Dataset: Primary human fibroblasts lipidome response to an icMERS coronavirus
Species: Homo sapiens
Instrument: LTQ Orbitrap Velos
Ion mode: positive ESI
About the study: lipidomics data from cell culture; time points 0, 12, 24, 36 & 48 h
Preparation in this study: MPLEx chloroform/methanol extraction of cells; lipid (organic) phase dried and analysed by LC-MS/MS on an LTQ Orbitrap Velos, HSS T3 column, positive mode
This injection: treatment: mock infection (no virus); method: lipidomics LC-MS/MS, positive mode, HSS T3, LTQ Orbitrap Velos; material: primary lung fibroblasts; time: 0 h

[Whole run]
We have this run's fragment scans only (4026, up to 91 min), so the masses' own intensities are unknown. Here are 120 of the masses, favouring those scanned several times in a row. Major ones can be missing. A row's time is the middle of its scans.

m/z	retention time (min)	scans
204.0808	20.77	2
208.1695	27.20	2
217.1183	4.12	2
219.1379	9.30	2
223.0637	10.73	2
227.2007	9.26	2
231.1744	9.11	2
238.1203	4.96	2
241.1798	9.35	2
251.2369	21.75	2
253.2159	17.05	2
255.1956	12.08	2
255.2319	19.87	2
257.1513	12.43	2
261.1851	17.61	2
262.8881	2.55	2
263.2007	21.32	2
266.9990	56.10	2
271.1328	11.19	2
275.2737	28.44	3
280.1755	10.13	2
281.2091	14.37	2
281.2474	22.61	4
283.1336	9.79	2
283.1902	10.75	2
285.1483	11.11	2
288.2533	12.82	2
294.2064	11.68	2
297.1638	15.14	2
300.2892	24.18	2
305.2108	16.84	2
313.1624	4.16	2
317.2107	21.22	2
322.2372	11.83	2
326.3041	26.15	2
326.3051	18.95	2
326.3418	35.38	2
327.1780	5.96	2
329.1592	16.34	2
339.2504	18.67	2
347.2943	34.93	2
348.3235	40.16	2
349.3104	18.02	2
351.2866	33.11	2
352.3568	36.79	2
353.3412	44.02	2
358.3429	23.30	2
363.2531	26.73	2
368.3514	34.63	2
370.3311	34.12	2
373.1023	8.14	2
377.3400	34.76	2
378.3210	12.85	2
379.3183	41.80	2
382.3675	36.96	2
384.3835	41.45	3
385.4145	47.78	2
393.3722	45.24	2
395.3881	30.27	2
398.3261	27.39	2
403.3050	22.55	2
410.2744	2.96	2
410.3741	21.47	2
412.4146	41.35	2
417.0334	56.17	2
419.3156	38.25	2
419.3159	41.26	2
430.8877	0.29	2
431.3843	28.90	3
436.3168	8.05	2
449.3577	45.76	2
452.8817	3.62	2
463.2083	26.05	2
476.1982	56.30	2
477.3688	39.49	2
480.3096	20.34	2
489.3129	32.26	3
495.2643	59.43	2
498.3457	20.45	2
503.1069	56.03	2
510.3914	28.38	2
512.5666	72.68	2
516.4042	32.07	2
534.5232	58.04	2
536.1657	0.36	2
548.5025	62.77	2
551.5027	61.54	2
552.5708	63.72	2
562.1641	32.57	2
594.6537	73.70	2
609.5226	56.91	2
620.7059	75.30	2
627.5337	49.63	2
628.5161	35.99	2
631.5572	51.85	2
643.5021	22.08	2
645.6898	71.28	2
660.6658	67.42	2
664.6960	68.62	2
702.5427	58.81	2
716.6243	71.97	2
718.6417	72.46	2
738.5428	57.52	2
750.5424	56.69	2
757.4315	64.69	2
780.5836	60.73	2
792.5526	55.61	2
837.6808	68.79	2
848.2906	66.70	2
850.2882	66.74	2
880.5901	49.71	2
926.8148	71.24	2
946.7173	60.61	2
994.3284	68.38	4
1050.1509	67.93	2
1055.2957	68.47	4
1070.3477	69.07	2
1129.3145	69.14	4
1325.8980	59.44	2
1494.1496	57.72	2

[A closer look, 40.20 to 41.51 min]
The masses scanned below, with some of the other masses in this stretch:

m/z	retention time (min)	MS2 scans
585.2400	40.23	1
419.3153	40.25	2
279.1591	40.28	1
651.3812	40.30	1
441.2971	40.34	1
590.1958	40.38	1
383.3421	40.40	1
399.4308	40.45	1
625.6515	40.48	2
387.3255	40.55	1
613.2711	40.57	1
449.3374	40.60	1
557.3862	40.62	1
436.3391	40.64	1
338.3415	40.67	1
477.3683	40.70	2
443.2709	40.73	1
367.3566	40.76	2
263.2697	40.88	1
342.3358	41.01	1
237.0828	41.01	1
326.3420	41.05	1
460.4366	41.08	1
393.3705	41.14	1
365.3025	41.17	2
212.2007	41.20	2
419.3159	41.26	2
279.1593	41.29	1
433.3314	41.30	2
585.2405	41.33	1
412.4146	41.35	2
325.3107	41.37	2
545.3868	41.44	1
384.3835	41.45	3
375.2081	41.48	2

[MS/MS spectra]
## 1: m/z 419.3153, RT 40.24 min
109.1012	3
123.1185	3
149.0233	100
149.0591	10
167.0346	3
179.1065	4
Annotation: Composition C26H43O4+; not identified further. (p = 0.98). Class: Benzene and substituted derivatives. This scan alone may not settle the call.
Peak formulas, by exact mass: 149.0591 = C9H9O2+; 149.0233 = C8H5O3+
Ranked candidates for C26H42O4 [M+H]+: 0.29 Diisononyl phthalate, CC(C)CCCCCCOC(=O)c1ccccc1C(=O)OCCCCCCC(C)C; 0.04 Octyl decyl phthalate, CCCCCCCCCCOC(=O)c1ccccc1C(=O)OCCCCCCCC; 0.03 2-O-(5-methylhexyl) 1-O-undecyl benzene-1,2-dicarboxylate, CCCCCCCCCCCOC(=O)c1ccccc1C(=O)OCCCCC(C)C; 0.03 1-O-dodecyl 2-O-(4-methylpentyl) benzene-1,2-dicarboxylate, CCCCCCCCCCCCOC(=O)c1ccccc1C(=O)OCCCC(C)C; 0.03 2-O-butan-2-yl 1-O-tetradecyl benzene-1,2-dicarboxylate, CCCCCCCCCCCCCCOC(=O)c1ccccc1C(=O)OC(C)CC; 0.58 not listed

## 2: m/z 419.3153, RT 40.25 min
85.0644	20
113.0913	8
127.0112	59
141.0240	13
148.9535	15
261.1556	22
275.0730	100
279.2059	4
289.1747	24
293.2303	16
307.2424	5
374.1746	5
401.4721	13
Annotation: Composition C26H43O4+; not identified further. This scan alone may not settle the call. Some main peaks are unassigned, so the spectrum may be mixed.

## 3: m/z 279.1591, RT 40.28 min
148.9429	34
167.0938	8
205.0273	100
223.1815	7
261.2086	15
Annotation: Composition C16H23O4+; not identified further. This scan alone may not settle the call. Some main peaks are unassigned, so the spectrum may be mixed.

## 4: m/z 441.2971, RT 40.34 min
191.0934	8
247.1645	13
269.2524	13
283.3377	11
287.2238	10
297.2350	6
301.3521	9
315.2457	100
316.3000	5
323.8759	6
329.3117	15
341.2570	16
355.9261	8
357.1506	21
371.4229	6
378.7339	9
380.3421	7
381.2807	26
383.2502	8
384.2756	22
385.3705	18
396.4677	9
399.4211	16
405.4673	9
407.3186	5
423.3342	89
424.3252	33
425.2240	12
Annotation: Composition C26H42NaO4+; not identified further. Another ion of the same compound would help confirm this.

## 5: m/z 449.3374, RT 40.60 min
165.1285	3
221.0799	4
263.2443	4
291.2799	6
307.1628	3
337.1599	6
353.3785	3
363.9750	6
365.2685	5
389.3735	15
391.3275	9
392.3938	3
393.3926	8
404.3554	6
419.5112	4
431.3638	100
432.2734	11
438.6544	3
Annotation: Tentative composition C26H45N2O4+. This scan alone may not settle the call. Some main peaks are unassigned, so the spectrum may be mixed.

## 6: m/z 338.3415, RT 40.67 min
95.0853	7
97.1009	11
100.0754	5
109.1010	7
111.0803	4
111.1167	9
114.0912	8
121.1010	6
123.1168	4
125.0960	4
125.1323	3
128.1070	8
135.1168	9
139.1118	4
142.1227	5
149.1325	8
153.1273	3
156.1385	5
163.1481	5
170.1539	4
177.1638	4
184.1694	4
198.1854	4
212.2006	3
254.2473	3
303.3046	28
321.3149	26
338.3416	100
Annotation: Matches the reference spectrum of FA 22:1 amide: C22H43NO, ion [M+H]+.
Peak formulas, by exact mass: 338.3416 = C22H44NO+ precursor; 321.3149 = C22H41O+ loss of NH3; 303.3046 = C22H39+ loss of H2O + NH3; 254.2473 = C16H32NO+ loss of C6H12; 212.2006 = C13H26NO+; 198.1854 = C12H24NO+; 184.1694 = C11H22NO+; 177.1638 = C13H21+; 170.1539 = C10H20NO+; 163.1481 = C12H19+; 156.1385 = C9H18NO+; 153.1273 = C10H17O+; 149.1325 = C11H17+; 142.1227 = C8H16NO+; 139.1118 = C9H15O+; 135.1168 = C10H15+; 128.1070 = C7H14NO+; 125.1323 = C9H17+; 123.1168 = C9H15+; 121.1010 = C9H13+; 114.0912 = C6H12NO+; 111.1167 = C8H15+; 109.1010 = C8H13+; 97.1009 = C7H13+

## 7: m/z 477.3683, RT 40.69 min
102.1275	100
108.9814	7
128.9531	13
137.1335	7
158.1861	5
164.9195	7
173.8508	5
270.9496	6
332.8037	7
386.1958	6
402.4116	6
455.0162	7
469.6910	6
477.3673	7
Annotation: Tentative composition C28H49N2O4+. Another ion of the same compound would help confirm this. (p = 0.50).
Peak formulas, by exact mass: 477.3673 = C28H49N2O4+ precursor; 102.1275 = C6H16N+

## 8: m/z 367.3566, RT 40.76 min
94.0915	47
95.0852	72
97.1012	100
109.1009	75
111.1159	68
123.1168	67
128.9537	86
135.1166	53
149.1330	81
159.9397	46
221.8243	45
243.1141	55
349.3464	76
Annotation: Tentatively the lipid FA 24:1 (C24H46O2, [M+H]+). (p = 0.60).
Peak formulas, by exact mass: 349.3464 = C24H45O+ loss of H2O; 149.1330 = C11H17+; 135.1166 = C10H15+; 123.1168 = C9H15+; 111.1159 = C8H15+; 109.1009 = C8H13+; 97.1012 = C7H13+; 95.0852 = C7H11+

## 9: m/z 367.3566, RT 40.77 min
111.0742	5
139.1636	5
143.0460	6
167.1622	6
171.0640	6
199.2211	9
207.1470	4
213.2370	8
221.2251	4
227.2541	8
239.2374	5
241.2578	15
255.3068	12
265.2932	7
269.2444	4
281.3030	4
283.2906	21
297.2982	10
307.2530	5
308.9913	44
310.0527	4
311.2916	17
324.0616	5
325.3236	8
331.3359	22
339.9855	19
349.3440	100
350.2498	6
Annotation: Tentative composition C24H47O2+.

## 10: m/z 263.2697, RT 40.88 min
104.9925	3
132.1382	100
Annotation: Tentative composition C14H35N2O2+. (p = 0.74).
Peak formulas, by exact mass: 132.1382 = C7H18NO+

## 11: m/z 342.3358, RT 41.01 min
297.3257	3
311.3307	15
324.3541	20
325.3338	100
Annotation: Tentative composition C21H44NO2+. (p = 0.83)

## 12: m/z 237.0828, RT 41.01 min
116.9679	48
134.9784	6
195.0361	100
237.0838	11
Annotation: Reads as inorganic or metal-containing ion. (p = 0.93)

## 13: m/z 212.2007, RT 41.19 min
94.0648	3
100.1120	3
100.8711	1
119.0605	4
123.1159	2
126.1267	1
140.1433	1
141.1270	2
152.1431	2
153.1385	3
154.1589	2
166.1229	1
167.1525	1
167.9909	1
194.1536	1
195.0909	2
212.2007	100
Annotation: Tentative composition C13H26NO+. The call may need more than this one scan. (p = 0.50).
Peak formulas, by exact mass: 212.2007 = C13H26NO+ precursor; 154.1589 = C10H20N+ loss of C3H6O; 152.1431 = C10H18N+ loss of C3H8O; 141.1270 = C9H17O+ loss of C4H9N; 140.1433 = C9H18N+ loss of C4H8O; 126.1267 = C8H16N+ loss of C5H10O; 123.1159 = C9H15+ loss of C4H11NO; 100.1120 = C6H14N+; 94.0648 = C6H8N+

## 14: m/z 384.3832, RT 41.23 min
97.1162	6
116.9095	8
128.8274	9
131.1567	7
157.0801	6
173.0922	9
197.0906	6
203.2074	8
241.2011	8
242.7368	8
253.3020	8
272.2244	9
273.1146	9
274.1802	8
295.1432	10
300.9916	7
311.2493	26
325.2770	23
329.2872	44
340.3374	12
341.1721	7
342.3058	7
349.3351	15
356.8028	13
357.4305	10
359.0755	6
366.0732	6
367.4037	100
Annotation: Tentative composition C24H50NO2+. Some main peaks are unassigned, so the spectrum may be mixed.

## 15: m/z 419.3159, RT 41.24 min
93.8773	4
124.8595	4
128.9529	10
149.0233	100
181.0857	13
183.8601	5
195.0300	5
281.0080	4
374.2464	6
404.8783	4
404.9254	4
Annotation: Likely formula C26H42O4 ([M+H]+, ion C26H43O4+). (p = 0.90).
Peak formulas, by exact mass: 181.0857 = C10H13O3+; 149.0233 = C8H5O3+
Ranked candidates for C26H42O4 [M+H]+: 0.18 Diisononyl phthalate, CC(C)CCCCCCOC(=O)c1ccccc1C(=O)OCCCCCCC(C)C; 0.05 Octyl decyl phthalate, CCCCCCCCCCOC(=O)c1ccccc1C(=O)OCCCCCCCC; 0.77 not listed

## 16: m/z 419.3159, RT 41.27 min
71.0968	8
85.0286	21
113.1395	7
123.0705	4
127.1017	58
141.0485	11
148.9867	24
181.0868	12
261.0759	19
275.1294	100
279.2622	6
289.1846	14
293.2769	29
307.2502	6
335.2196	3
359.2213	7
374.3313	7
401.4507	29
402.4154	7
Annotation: Tentative composition C26H43O4+. This scan alone may not settle the call. Some main peaks are unassigned, so the spectrum may be mixed.

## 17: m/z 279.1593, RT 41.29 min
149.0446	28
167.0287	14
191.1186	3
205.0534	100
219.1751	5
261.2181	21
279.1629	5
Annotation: Tentative composition C16H23O4+. This scan alone may not settle the call. Some main peaks are unassigned, so the spectrum may be mixed.

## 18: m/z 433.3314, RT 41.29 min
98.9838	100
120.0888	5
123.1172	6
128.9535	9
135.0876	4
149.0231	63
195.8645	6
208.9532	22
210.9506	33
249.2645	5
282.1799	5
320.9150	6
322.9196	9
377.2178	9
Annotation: Tentative composition C27H45O4+. This scan alone may not settle the call.

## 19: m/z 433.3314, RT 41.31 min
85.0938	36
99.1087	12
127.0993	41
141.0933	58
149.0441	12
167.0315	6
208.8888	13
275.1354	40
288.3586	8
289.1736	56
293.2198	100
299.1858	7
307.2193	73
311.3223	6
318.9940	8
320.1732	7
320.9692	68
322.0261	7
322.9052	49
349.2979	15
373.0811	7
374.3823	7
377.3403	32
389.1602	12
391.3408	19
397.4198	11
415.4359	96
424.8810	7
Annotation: Tentative composition C27H45O4+. This scan alone may not settle the call. Some main peaks are unassigned, so the spectrum may be mixed.

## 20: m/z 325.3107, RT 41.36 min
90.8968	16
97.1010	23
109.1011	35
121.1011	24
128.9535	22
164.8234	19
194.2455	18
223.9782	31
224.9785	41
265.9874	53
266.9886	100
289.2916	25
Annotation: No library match. No confident formula. By mass alone: 121.1011 C9H13+, 109.1011 C8H13+, 97.1010 C7H13+.

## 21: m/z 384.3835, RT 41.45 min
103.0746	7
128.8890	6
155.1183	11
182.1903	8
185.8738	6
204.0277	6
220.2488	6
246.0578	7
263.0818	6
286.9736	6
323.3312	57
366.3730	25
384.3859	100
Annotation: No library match. Ranked ion formulas (unconfirmed): C24H50NO2+ 0.96. If right, neutral C24H49NO2, [M+H]+. Assuming C24H50NO2+: assigned ions: 366.3730 C24H48NO+, 323.3312 C22H43O+, 182.1903 C12H24N+, 103.0746 C5H11O2+. Precursor loses H2O to 366.3730.

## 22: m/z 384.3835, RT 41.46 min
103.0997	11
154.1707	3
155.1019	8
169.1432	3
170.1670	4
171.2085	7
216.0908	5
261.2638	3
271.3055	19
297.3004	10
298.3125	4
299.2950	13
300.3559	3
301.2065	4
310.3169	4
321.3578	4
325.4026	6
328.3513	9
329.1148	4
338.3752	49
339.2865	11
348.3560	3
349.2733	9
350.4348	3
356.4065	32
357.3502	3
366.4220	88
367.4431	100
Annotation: Tentative composition C24H50NO2+. Some main peaks are unassigned, so the spectrum may be mixed.

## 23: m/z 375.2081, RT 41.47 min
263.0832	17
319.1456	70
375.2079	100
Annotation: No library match. Ranked ion formulas (unconfirmed): C22H32O3P+ 0.17. Precursor loses C4H8 to 319.1456.

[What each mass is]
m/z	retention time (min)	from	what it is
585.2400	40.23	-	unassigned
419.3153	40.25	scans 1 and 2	probably C26H43O4+
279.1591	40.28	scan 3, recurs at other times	probably C16H23O4+ (the spectrum may be mixed) (perhaps background, or a peak's tail)
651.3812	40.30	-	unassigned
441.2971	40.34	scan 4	probably C26H42NaO4+
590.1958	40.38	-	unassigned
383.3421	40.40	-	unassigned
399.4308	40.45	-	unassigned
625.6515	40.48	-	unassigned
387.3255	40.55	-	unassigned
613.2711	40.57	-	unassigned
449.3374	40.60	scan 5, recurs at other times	tentatively C26H45N2O4+ (the spectrum may be mixed) (perhaps background, or a peak's tail)
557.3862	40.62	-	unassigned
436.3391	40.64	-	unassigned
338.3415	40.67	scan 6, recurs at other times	putatively FA 22:1 amide, C22H43NO [M+H]+, usually a lab contaminant (perhaps background, or a peak's tail)
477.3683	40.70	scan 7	tentatively C28H49N2O4+
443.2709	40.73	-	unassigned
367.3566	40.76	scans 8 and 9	tentatively FA 24:1, C24H46O2 [M+H]+
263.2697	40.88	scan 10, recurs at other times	tentatively C14H35N2O2+ (perhaps background, or a peak's tail)
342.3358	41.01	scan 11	tentatively C21H44NO2+
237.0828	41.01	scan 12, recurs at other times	probably an inorganic or metal-containing ion (perhaps background, or a peak's tail)
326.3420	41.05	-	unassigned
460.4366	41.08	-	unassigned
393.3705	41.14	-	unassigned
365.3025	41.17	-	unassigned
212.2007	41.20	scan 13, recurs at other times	tentatively C13H26NO+ (perhaps background, or a peak's tail)
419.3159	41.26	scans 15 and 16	probably C26H42O4 [M+H]+
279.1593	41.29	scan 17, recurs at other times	tentatively C16H23O4+ (the spectrum may be mixed) (perhaps background, or a peak's tail)
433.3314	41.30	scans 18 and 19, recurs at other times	tentatively C27H45O4+ (perhaps background, or a peak's tail)
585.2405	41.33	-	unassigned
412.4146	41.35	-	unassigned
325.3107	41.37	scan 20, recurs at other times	unassigned (perhaps background, or a peak's tail)
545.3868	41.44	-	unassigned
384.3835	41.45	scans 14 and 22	tentatively C24H50NO2+ (the spectrum may be mixed)
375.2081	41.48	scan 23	unassigned